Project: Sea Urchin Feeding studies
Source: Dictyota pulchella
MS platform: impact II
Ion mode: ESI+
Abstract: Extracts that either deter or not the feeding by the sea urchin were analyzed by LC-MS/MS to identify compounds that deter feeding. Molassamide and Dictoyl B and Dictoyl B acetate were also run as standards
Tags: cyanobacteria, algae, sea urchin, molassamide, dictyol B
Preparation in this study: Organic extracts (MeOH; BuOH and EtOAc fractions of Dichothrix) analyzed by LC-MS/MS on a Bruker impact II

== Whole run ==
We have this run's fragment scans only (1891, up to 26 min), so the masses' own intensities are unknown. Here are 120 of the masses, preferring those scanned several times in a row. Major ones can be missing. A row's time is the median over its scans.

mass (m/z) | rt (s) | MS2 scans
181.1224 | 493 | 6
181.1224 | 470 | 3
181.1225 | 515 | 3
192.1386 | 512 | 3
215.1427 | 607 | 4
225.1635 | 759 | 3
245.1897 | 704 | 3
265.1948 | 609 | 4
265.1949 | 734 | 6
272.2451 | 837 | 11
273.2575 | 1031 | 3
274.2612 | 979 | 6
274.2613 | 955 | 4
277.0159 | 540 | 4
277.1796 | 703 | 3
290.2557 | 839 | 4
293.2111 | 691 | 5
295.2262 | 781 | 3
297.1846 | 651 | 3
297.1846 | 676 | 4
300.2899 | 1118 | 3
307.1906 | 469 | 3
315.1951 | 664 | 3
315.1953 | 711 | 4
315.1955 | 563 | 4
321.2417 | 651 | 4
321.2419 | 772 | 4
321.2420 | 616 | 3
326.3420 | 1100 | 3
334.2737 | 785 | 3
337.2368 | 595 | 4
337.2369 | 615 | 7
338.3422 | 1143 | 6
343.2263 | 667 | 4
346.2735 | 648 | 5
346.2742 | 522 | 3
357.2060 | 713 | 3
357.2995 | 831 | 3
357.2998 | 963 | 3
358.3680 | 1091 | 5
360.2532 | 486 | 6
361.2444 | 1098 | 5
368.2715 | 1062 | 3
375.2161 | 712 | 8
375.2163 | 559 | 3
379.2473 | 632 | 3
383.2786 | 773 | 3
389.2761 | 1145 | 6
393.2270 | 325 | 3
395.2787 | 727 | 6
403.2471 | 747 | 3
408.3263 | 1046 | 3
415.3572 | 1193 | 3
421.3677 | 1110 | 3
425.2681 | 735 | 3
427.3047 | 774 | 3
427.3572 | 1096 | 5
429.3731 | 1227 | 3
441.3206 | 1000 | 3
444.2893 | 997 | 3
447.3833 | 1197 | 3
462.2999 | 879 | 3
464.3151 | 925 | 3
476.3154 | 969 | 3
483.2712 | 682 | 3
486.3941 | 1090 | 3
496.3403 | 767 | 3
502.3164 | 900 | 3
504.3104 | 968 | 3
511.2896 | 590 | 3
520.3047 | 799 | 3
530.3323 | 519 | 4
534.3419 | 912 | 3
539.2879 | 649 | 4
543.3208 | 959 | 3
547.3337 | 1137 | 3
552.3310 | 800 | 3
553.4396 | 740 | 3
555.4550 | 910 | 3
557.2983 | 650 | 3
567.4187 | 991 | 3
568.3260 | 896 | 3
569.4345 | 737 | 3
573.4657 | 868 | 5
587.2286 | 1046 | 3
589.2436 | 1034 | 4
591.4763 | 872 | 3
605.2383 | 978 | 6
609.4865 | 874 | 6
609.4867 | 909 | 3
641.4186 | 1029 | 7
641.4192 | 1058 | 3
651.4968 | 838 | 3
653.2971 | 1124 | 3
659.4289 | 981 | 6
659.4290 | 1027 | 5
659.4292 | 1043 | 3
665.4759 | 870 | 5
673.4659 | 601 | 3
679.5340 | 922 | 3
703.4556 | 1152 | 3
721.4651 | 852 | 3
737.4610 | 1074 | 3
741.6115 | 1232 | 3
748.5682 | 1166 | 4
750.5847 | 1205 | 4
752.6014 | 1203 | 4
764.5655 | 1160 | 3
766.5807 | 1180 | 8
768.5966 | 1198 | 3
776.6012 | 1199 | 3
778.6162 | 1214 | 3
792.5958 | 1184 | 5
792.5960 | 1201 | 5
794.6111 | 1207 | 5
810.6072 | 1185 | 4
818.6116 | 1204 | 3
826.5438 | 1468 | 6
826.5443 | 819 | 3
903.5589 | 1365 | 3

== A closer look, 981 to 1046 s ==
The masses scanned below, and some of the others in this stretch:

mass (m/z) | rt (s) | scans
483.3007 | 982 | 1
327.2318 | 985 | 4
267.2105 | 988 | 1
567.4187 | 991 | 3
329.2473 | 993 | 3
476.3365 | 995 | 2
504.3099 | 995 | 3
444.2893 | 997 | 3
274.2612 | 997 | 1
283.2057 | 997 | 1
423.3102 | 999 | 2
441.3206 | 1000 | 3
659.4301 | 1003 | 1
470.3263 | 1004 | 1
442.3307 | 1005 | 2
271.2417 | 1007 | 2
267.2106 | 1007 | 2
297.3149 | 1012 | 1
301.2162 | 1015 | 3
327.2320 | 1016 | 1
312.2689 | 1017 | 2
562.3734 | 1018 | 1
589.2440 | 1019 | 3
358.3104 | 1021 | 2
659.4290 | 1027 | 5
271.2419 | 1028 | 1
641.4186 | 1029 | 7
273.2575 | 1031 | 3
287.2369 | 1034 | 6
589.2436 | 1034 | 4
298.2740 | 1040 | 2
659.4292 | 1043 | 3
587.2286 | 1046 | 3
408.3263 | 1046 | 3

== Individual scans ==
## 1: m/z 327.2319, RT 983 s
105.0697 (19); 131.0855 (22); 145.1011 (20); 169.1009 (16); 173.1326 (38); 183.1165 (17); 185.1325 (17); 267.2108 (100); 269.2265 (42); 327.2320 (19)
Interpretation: Composition C22H31O2+; not identified further.
Fragment ions:
- 105.0697 = C8H9+
- 267.2108 = C20H27+ loss of C2H4O2
- 269.2265 = C20H29+ loss of C2H2O2
- 327.2320 = C22H31O2+ precursor

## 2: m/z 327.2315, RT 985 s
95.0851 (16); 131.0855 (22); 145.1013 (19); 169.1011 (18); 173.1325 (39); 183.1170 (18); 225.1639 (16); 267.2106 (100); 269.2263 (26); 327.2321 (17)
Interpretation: Composition C22H31O2+; not identified further.
Fragment ions:
- 95.0851 = C7H11+
- 225.1639 = C17H21+
- 267.2106 = C20H27+ loss of C2H4O2
- 269.2263 = C20H29+ loss of C2H2O2
- 327.2321 = C22H31O2+ precursor

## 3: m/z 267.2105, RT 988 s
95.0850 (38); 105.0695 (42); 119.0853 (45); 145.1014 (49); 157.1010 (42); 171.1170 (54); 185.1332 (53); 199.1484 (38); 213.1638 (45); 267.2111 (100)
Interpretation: Composition C20H27+; not identified further.
Fragment ions:
- 95.0850 = C7H11+
- 105.0695 = C8H9+
- 119.0853 = C9H11+
- 199.1484 = C15H19+ loss of C5H8
- 213.1638 = C16H21+ loss of C4H6
- 267.2111 = C20H27+ precursor

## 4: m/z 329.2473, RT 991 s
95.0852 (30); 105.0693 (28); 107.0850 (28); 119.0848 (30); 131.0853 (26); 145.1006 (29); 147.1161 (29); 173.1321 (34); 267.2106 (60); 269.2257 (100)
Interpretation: Composition C22H33O2+; not identified further.
Fragment ions:
- 95.0852 = C7H11+
- 105.0693 = C8H9+
- 107.0850 = C8H11+
- 119.0848 = C9H11+
- 267.2106 = C20H27+ loss of C2H6O2
- 269.2257 = C20H29+ loss of C2H4O2

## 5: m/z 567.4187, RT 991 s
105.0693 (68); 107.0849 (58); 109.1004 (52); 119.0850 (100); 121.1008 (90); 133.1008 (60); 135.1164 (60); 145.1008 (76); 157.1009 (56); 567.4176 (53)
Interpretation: Ion C40H55O2+, likely [M+H]+ of C40H54O2; structure open.
Structure candidates for C40H54O2 [M+H]+, most likely first:
- Diatoxanthin, CC(C#CC1=C(C)CC(O)CC1(C)C)=CC=CC(C)=CC=CC=C(C)C=CC=C(C)C=CC1=C(C)CC(O)CC1(C)C: 11%
- something else: 89%
Fragment ions:
- 105.0693 = C8H9+
- 107.0849 = C8H11+
- 109.1004 = C8H13+
- 119.0850 = C9H11+
- 567.4176 = C40H55O2+ precursor

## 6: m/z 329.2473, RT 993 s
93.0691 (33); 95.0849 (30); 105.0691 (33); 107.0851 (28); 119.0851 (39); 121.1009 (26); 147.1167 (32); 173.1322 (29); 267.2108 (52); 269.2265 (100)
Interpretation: Composition C22H33O2+; not identified further.
Fragment ions:
- 93.0691 = C7H9+
- 95.0849 = C7H11+
- 105.0691 = C8H9+
- 107.0851 = C8H11+
- 119.0851 = C9H11+
- 267.2108 = C20H27+ loss of C2H6O2
- 269.2265 = C20H29+ loss of C2H4O2

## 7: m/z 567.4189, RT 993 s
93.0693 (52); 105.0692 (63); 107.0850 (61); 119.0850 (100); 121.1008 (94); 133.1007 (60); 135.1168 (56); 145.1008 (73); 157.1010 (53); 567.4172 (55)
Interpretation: Ion C40H55O2+, likely [M+H]+ of C40H54O2; structure open.
Structure candidates for C40H54O2 [M+H]+, most likely first:
- Diatoxanthin, CC(C#CC1=C(C)CC(O)CC1(C)C)=CC=CC(C)=CC=CC=C(C)C=CC=C(C)C=CC1=C(C)CC(O)CC1(C)C: 11%
- something else: 89%
Fragment ions:
- 93.0693 = C7H9+
- 105.0692 = C8H9+
- 107.0850 = C8H11+
- 119.0850 = C9H11+
- 567.4172 = C40H55O2+ precursor

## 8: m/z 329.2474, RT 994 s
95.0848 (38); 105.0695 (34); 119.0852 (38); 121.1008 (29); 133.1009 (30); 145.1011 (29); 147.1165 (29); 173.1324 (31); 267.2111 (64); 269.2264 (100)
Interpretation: Composition C22H33O2+; not identified further.
Fragment ions:
- 95.0848 = C7H11+
- 105.0695 = C8H9+
- 119.0852 = C9H11+
- 267.2111 = C20H27+ loss of C2H6O2
- 269.2264 = C20H29+ loss of C2H4O2

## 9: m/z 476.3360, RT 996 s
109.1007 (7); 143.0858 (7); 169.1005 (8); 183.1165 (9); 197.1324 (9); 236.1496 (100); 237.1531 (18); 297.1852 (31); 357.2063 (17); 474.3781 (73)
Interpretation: Low-mass fragments fit 143.0858 C11H11+, 109.1007 C8H13+.

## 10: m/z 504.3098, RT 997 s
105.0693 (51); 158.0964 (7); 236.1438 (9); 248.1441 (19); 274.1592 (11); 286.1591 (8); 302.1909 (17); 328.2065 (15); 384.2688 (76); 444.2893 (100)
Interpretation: Neutral losses: C2H4O2 to 444.2893. Low-mass fragments fit 158.0964 C11H12N+, 105.0693 C8H9+.

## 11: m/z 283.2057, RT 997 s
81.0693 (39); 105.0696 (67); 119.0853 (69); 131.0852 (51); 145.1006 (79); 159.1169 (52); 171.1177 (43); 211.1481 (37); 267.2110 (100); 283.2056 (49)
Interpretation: Composition C20H27O+; not identified further.
Fragment ions:
- 81.0693 = C6H9+
- 105.0696 = C8H9+
- 119.0853 = C9H11+
- 283.2056 = C20H27O+ precursor

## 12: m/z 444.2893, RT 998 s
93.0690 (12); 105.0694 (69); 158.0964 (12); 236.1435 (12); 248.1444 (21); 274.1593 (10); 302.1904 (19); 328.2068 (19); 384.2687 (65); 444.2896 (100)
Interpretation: Neutral losses: C2H4O2 to 384.2687. Low-mass fragments fit 158.0964 C11H12N+, 105.0694 C8H9+, 93.0690 C7H9+.

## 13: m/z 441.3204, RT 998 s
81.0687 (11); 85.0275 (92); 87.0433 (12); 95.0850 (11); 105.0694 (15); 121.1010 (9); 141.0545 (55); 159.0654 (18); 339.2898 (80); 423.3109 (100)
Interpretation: Tentative composition C25H45O6+.
Fragment ions:
- 81.0687 = C6H9+
- 85.0275 = C4H5O2+
- 87.0433 = C4H7O2+
- 95.0850 = C7H11+
- 105.0694 = C8H9+
- 141.0545 = C7H9O3+
- 159.0654 = C7H11O4+
- 339.2898 = C21H39O3+
- 423.3109 = C25H43O5+ loss of H2O

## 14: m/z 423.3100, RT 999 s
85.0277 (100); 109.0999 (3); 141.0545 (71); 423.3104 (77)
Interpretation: Tentative composition C25H43O5+.
Fragment ions:
- 85.0277 = C4H5O2+
- 141.0545 = C7H9O3+
- 423.3104 = C25H43O5+ precursor

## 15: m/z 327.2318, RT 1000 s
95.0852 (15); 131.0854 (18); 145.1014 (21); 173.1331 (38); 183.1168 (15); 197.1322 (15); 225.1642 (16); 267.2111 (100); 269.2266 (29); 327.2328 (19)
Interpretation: Composition C22H31O2+; not identified further.
Fragment ions:
- 95.0852 = C7H11+
- 267.2111 = C20H27+ loss of C2H4O2
- 269.2266 = C20H29+ loss of C2H2O2
- 327.2328 = C22H31O2+ precursor

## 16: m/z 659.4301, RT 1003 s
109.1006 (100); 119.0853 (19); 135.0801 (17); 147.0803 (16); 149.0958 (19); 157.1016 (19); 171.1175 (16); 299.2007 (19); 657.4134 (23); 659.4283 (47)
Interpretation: C42H58O6, [M+H]+: Fucoxanthin or an isomer (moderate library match). CC1(C)CC(O)CC2(C)OC12CC(=O)C(C)=CC=CC(C)=CC=CC=C(C)C=CC=C(C)C=C=C1C(C)(C)CC(OC(C)=O)CC1(C)O.
Fragment ions:
- 109.1006 = C8H13+
- 119.0853 = C9H11+
- 135.0801 = C9H11O+
- 147.0803 = C10H11O+
- 149.0958 = C10H13O+
- 659.4283 = C42H59O6+ precursor

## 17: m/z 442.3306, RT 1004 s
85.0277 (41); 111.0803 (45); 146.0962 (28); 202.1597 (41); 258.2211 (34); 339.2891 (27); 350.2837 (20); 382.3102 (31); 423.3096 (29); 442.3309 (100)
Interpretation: Neutral losses: C2H4O2 to 382.3102. Low-mass fragments fit 146.0962 C10H12N+, 111.0803 C7H11O+, 85.0277 C4H5O2+.

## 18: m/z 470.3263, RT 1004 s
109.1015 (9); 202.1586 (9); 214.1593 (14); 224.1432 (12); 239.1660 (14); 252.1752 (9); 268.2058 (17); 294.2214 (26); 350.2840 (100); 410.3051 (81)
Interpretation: Tentative composition C29H44NO4+.
Fragment ions:
- 109.1015 = C8H13+
- 202.1586 = C14H20N+
- 214.1593 = C15H20N+
- 224.1432 = C16H18N+
- 239.1660 = C17H21N+•
- 268.2058 = C19H26N+
- 294.2214 = C21H28N+
- 350.2840 = C25H36N+
- 410.3051 = C27H40NO2+ loss of C2H4O2

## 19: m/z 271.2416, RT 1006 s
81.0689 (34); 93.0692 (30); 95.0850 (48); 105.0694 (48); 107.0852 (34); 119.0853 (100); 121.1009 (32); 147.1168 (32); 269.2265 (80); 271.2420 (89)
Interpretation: Composition C20H31+; not identified further.
Fragment ions:
- 81.0689 = C6H9+
- 93.0692 = C7H9+
- 95.0850 = C7H11+
- 105.0694 = C8H9+
- 107.0852 = C8H11+
- 119.0853 = C9H11+
- 271.2420 = C20H31+ precursor

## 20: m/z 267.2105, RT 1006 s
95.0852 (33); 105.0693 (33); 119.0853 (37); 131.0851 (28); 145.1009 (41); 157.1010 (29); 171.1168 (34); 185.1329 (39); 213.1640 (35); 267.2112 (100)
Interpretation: Composition C20H27+; not identified further.
Fragment ions:
- 95.0852 = C7H11+
- 105.0693 = C8H9+
- 119.0853 = C9H11+
- 213.1640 = C16H21+ loss of C4H6
- 267.2112 = C20H27+ precursor

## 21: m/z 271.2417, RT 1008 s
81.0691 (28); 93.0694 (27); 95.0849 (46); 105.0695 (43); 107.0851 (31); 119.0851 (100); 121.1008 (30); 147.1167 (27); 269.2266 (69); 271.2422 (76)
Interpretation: Composition C20H31+; not identified further.
Fragment ions:
- 81.0691 = C6H9+
- 93.0694 = C7H9+
- 95.0849 = C7H11+
- 105.0695 = C8H9+
- 107.0851 = C8H11+
- 119.0851 = C9H11+
- 271.2422 = C20H31+ precursor

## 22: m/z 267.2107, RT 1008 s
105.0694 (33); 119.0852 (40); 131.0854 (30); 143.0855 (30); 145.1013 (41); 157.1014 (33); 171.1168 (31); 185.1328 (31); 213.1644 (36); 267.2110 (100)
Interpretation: Composition C20H27+; not identified further.
Fragment ions:
- 105.0694 = C8H9+
- 119.0852 = C9H11+
- 143.0855 = C11H11+
- 267.2110 = C20H27+ precursor

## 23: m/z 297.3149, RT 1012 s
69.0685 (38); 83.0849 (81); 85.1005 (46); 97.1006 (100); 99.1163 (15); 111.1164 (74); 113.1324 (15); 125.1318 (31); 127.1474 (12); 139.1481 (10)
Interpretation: Composition C20H41O+; not identified further.
Fragment ions:
- 83.0849 = C6H11+
- 85.1005 = C6H13+
- 97.1006 = C7H13+
- 99.1163 = C7H15+
- 111.1164 = C8H15+
- 113.1324 = C8H17+
- 125.1318 = C9H17+
- 127.1474 = C9H19+
- 139.1481 = C10H19+

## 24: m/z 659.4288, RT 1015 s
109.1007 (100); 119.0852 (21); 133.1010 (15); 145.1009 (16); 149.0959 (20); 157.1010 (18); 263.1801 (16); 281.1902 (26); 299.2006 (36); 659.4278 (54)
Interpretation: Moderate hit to Fucoxanthin, CC(=O)OC1CC(C)(C)C(=C=CC(C)=CC=CC(C)=CC=CC=C(C)C=CC=C(C)C(=O)CC23OC2(C)CC(O)CC3(C)C)C(C)(O)C1; C42H58O6 as [M+H]+. The formula is firmer than the structure.
Fragment ions:
- 109.1007 = C8H13+
- 119.0852 = C9H11+
- 149.0959 = C10H13O+
- 659.4278 = C42H59O6+ precursor

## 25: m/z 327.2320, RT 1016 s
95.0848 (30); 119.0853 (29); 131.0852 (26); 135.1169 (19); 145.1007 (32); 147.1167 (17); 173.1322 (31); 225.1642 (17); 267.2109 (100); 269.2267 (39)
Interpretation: Composition C22H31O2+; not identified further.
Fragment ions:
- 95.0848 = C7H11+
- 119.0853 = C9H11+
- 267.2109 = C20H27+ loss of C2H4O2
- 269.2267 = C20H29+ loss of C2H2O2

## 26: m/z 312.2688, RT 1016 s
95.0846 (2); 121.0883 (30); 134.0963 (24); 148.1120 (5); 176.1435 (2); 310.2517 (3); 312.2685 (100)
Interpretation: Composition C22H34N+; not identified further.
Fragment ions:
- 95.0846 = C7H11+
- 134.0963 = C9H12N+
- 148.1120 = C10H14N+
- 176.1435 = C12H18N+
- 312.2685 = C22H34N+ precursor

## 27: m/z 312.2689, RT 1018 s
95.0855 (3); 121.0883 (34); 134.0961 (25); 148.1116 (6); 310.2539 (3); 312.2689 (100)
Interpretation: Composition C22H34N+; not identified further.
Fragment ions:
- 95.0855 = C7H11+
- 134.0961 = C9H12N+
- 148.1116 = C10H14N+
- 312.2689 = C22H34N+ precursor

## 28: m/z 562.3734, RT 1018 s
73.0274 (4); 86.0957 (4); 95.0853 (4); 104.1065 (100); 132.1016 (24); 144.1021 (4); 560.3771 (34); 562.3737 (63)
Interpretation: [M+H]+ of C32H51NO7; probably LDGCC 22:6, CCC=CCC=CCC=CCC=CCC=CCC=CCCC(=O)OCC(O)COC(OCC[N+](C)(C)C)C(=O)[O-] or a near isomer.
Structure candidates for C32H51NO7 [M+H]+, most likely first:
- LDGCC 22:6, CCC=CCC=CCC=CCC=CCC=CCC=CCCC(=O)OCC(O)COC(OCC[N+](C)(C)C)C(=O)[O-]: 32%
- CCC=CCC=CCC=CCC=CCC=CCC=CCCC(=O)OC(CO)COC(OCC[N+](C)(C)C)C(=O)[O-] (in silico): 3%
- something else: 65%
Fragment ions:
- 104.1065 = C5H14NO+
- 132.1016 = C6H14NO2+
- 144.1021 = C7H14NO2+
- 562.3737 = C32H52NO7+ precursor

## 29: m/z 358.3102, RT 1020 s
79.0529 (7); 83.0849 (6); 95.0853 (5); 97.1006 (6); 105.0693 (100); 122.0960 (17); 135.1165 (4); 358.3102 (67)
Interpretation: Ion C24H40NO+, likely [M+H]+ of C24H39NO; structure open.
Fragment ions:
- 83.0849 = C6H11+
- 95.0853 = C7H11+
- 97.1006 = C7H13+
- 105.0693 = C8H9+
- 122.0960 = C8H12N+
- 358.3102 = C24H40NO+ precursor

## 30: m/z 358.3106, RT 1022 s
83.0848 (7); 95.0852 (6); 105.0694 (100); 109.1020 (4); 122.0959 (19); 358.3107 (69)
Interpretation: Ion C24H40NO+, likely [M+H]+ of C24H39NO; structure open.
Fragment ions:
- 83.0848 = C6H11+
- 95.0852 = C7H11+
- 105.0694 = C8H9+
- 122.0959 = C8H12N+
- 358.3107 = C24H40NO+ precursor

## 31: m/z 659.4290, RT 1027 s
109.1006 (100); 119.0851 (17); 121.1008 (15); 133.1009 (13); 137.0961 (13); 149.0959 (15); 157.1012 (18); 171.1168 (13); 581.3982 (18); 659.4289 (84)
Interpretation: Fucoxanthin, C42H58O6, [M+H]+, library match (level 2). SMILES CC(=O)OC1CC(C)(C)C(=C=CC(C)=CC=CC(C)=CC=CC=C(C)C=CC=C(C)C(=O)CC23OC2(C)CC(O)CC3(C)C)C(C)(O)C1.
Fragment ions:
- 109.1006 = C8H13+
- 119.0851 = C9H11+
- 137.0961 = C9H13O+
- 149.0959 = C10H13O+
- 659.4289 = C42H59O6+ precursor

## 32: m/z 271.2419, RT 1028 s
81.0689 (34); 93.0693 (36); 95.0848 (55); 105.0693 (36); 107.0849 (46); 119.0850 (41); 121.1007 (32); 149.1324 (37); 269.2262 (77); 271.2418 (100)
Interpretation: Composition C20H31+; not identified further.
Fragment ions:
- 81.0689 = C6H9+
- 93.0693 = C7H9+
- 95.0848 = C7H11+
- 105.0693 = C8H9+
- 107.0849 = C8H11+
- 119.0850 = C9H11+
- 149.1324 = C11H17+
- 271.2418 = C20H31+ precursor

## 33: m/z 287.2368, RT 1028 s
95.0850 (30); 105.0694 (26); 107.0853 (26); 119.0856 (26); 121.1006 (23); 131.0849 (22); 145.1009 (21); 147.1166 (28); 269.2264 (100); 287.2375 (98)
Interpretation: Composition C20H31O+; not identified further.
Fragment ions:
- 95.0850 = C7H11+
- 105.0694 = C8H9+
- 107.0853 = C8H11+
- 119.0856 = C9H11+
- 269.2264 = C20H29+ loss of H2O
- 287.2375 = C20H31O+ precursor

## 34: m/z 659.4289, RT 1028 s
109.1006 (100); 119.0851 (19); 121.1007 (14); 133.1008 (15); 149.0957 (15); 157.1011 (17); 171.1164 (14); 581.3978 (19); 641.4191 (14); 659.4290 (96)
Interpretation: Putatively Fucoxanthin (C42H58O6, [M+H]+): CC(=O)OC1CC(C)(C)C(=C=CC(C)=CC=CC(C)=CC=CC=C(C)C=CC=C(C)C(=O)CC23OC2(C)CC(O)CC3(C)C)C(C)(O)C1.
Fragment ions:
- 109.1006 = C8H13+
- 119.0851 = C9H11+
- 149.0957 = C10H13O+
- 659.4290 = C42H59O6+ precursor

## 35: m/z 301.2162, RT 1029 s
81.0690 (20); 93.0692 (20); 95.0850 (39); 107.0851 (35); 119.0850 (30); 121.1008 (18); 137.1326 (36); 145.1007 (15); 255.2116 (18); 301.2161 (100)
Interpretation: Composition C20H29O2+; not identified further.
Fragment ions:
- 81.0690 = C6H9+
- 93.0692 = C7H9+
- 95.0850 = C7H11+
- 107.0851 = C8H11+
- 119.0850 = C9H11+
- 137.1326 = C10H17+
- 301.2161 = C20H29O2+ precursor

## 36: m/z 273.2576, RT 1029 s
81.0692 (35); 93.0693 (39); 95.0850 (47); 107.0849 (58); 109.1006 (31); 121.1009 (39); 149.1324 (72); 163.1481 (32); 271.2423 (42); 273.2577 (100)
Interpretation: Composition C20H33+; not identified further.
Fragment ions:
- 81.0692 = C6H9+
- 93.0693 = C7H9+
- 95.0850 = C7H11+
- 107.0849 = C8H11+
- 109.1006 = C8H13+
- 149.1324 = C11H17+
- 163.1481 = C12H19+
- 273.2577 = C20H33+ precursor

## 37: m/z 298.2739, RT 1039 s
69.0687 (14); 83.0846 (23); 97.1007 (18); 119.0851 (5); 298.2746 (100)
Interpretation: Composition C18H36NO2+; not identified further.
Fragment ions:
- 69.0687 = C5H9+
- 83.0846 = C6H11+
- 97.1007 = C7H13+
- 119.0851 = C9H11+
- 298.2746 = C18H36NO2+ precursor

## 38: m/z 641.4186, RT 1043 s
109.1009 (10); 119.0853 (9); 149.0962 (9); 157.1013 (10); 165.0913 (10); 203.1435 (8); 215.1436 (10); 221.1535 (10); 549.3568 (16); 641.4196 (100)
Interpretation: This mass peaks at the same time as that of scan 31, and together they fit one molecule, C42H58O6, as [M+H]+ there and [M+H-H2O]+ here. The ion is then C42H57O5+.
Structure candidates for C42H58O6 [M+H-H2O]+, most likely first:
- Fucoxanthin, CC(=O)OC1CC(C)(C)C(=C=CC(C)=CC=CC(C)=CC=CC=C(C)C=CC=C(C)C(=O)CC23OC2(C)CC(O)CC3(C)C)C(C)(O)C1: 23%
- something else: 77%
Fragment ions:
- 109.1009 = C8H13+
- 119.0853 = C9H11+
- 149.0962 = C10H13O+
- 165.0913 = C10H13O2+
- 221.1535 = C14H21O2+
- 549.3568 = C35H49O5+ loss of C7H8
- 641.4196 = C42H57O5+ precursor

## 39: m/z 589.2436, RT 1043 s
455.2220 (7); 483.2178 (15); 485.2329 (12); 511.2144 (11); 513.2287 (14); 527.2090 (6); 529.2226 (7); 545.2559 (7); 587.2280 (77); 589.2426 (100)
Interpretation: Tentative composition C35H33N4O5+.

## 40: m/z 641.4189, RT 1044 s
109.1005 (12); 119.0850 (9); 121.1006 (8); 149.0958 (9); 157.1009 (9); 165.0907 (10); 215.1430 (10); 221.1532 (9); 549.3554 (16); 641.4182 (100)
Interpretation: This mass peaks at the same time as that of scan 31, and together they fit one molecule, C42H58O6, as [M+H]+ there and [M+H-H2O]+ here. The ion is then C42H57O5+.
Structure candidates for C42H58O6 [M+H-H2O]+, most likely first:
- Fucoxanthin, CC(=O)OC1CC(C)(C)C(=C=CC(C)=CC=CC(C)=CC=CC=C(C)C=CC=C(C)C(=O)CC23OC2(C)CC(O)CC3(C)C)C(C)(O)C1: 23%
- something else: 77%
Fragment ions:
- 109.1005 = C8H13+
- 119.0850 = C9H11+
- 149.0958 = C10H13O+
- 165.0907 = C10H13O2+
- 215.1430 = C15H19O+
- 221.1532 = C14H21O2+
- 549.3554 = C35H49O5+ loss of C7H8
- 641.4182 = C42H57O5+ precursor

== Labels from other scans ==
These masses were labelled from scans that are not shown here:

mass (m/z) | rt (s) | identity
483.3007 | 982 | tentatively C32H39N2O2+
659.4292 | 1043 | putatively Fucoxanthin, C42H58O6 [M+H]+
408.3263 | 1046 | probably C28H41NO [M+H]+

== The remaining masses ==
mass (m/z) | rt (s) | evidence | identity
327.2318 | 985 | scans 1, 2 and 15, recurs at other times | C22H31O2+ (perhaps background, or a peak's tail)
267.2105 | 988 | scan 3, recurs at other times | C20H27+ (perhaps background, or a peak's tail)
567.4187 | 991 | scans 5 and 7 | probably C40H54O2 [M+H]+
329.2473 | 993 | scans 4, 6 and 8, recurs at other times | C22H33O2+ (perhaps background, or a peak's tail)
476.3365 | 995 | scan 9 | no label
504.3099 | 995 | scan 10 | no label
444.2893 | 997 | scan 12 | no label
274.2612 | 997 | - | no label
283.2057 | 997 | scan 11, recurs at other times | C20H27O+ (perhaps background, or a peak's tail)
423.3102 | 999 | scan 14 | tentatively C25H43O5+
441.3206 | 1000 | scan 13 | tentatively C25H45O6+
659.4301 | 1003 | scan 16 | tentatively Fucoxanthin or an isomer, C42H58O6 [M+H]+
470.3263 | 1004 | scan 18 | tentatively C29H44NO4+
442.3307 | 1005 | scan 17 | no label
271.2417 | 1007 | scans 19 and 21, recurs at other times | C20H31+ (perhaps background, or a peak's tail)
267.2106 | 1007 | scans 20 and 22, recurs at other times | C20H27+ (perhaps background, or a peak's tail)
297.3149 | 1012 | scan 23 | C20H41O+
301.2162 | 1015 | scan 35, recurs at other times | C20H29O2+ (perhaps background, or a peak's tail)
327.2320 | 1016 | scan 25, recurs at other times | C22H31O2+ (perhaps background, or a peak's tail)
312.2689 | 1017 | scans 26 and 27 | C22H34N+
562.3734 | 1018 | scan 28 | likely LDGCC 22:6 or an isomer, C32H51NO7 [M+H]+
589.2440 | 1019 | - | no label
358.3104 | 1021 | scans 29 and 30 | probably C24H39NO [M+H]+
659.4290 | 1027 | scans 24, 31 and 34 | putatively Fucoxanthin, C42H58O6 [M+H]+
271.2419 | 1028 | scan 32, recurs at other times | C20H31+ (perhaps background, or a peak's tail)
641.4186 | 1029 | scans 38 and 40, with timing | probably [M+H-H2O]+ of the molecule that gives 659.4290 (putatively Fucoxanthin)
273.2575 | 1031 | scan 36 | C20H33+
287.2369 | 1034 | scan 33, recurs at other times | C20H31O+ (perhaps background, or a peak's tail)
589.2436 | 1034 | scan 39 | tentatively C35H33N4O5+
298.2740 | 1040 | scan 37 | C18H36NO2+
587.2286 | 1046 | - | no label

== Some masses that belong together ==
- At 1027 s, 2 masses probably come from one molecule, putatively Fucoxanthin (C42H58O6): 659.4290 [M+H]+ and 641.4186 [M+H-H2O]+.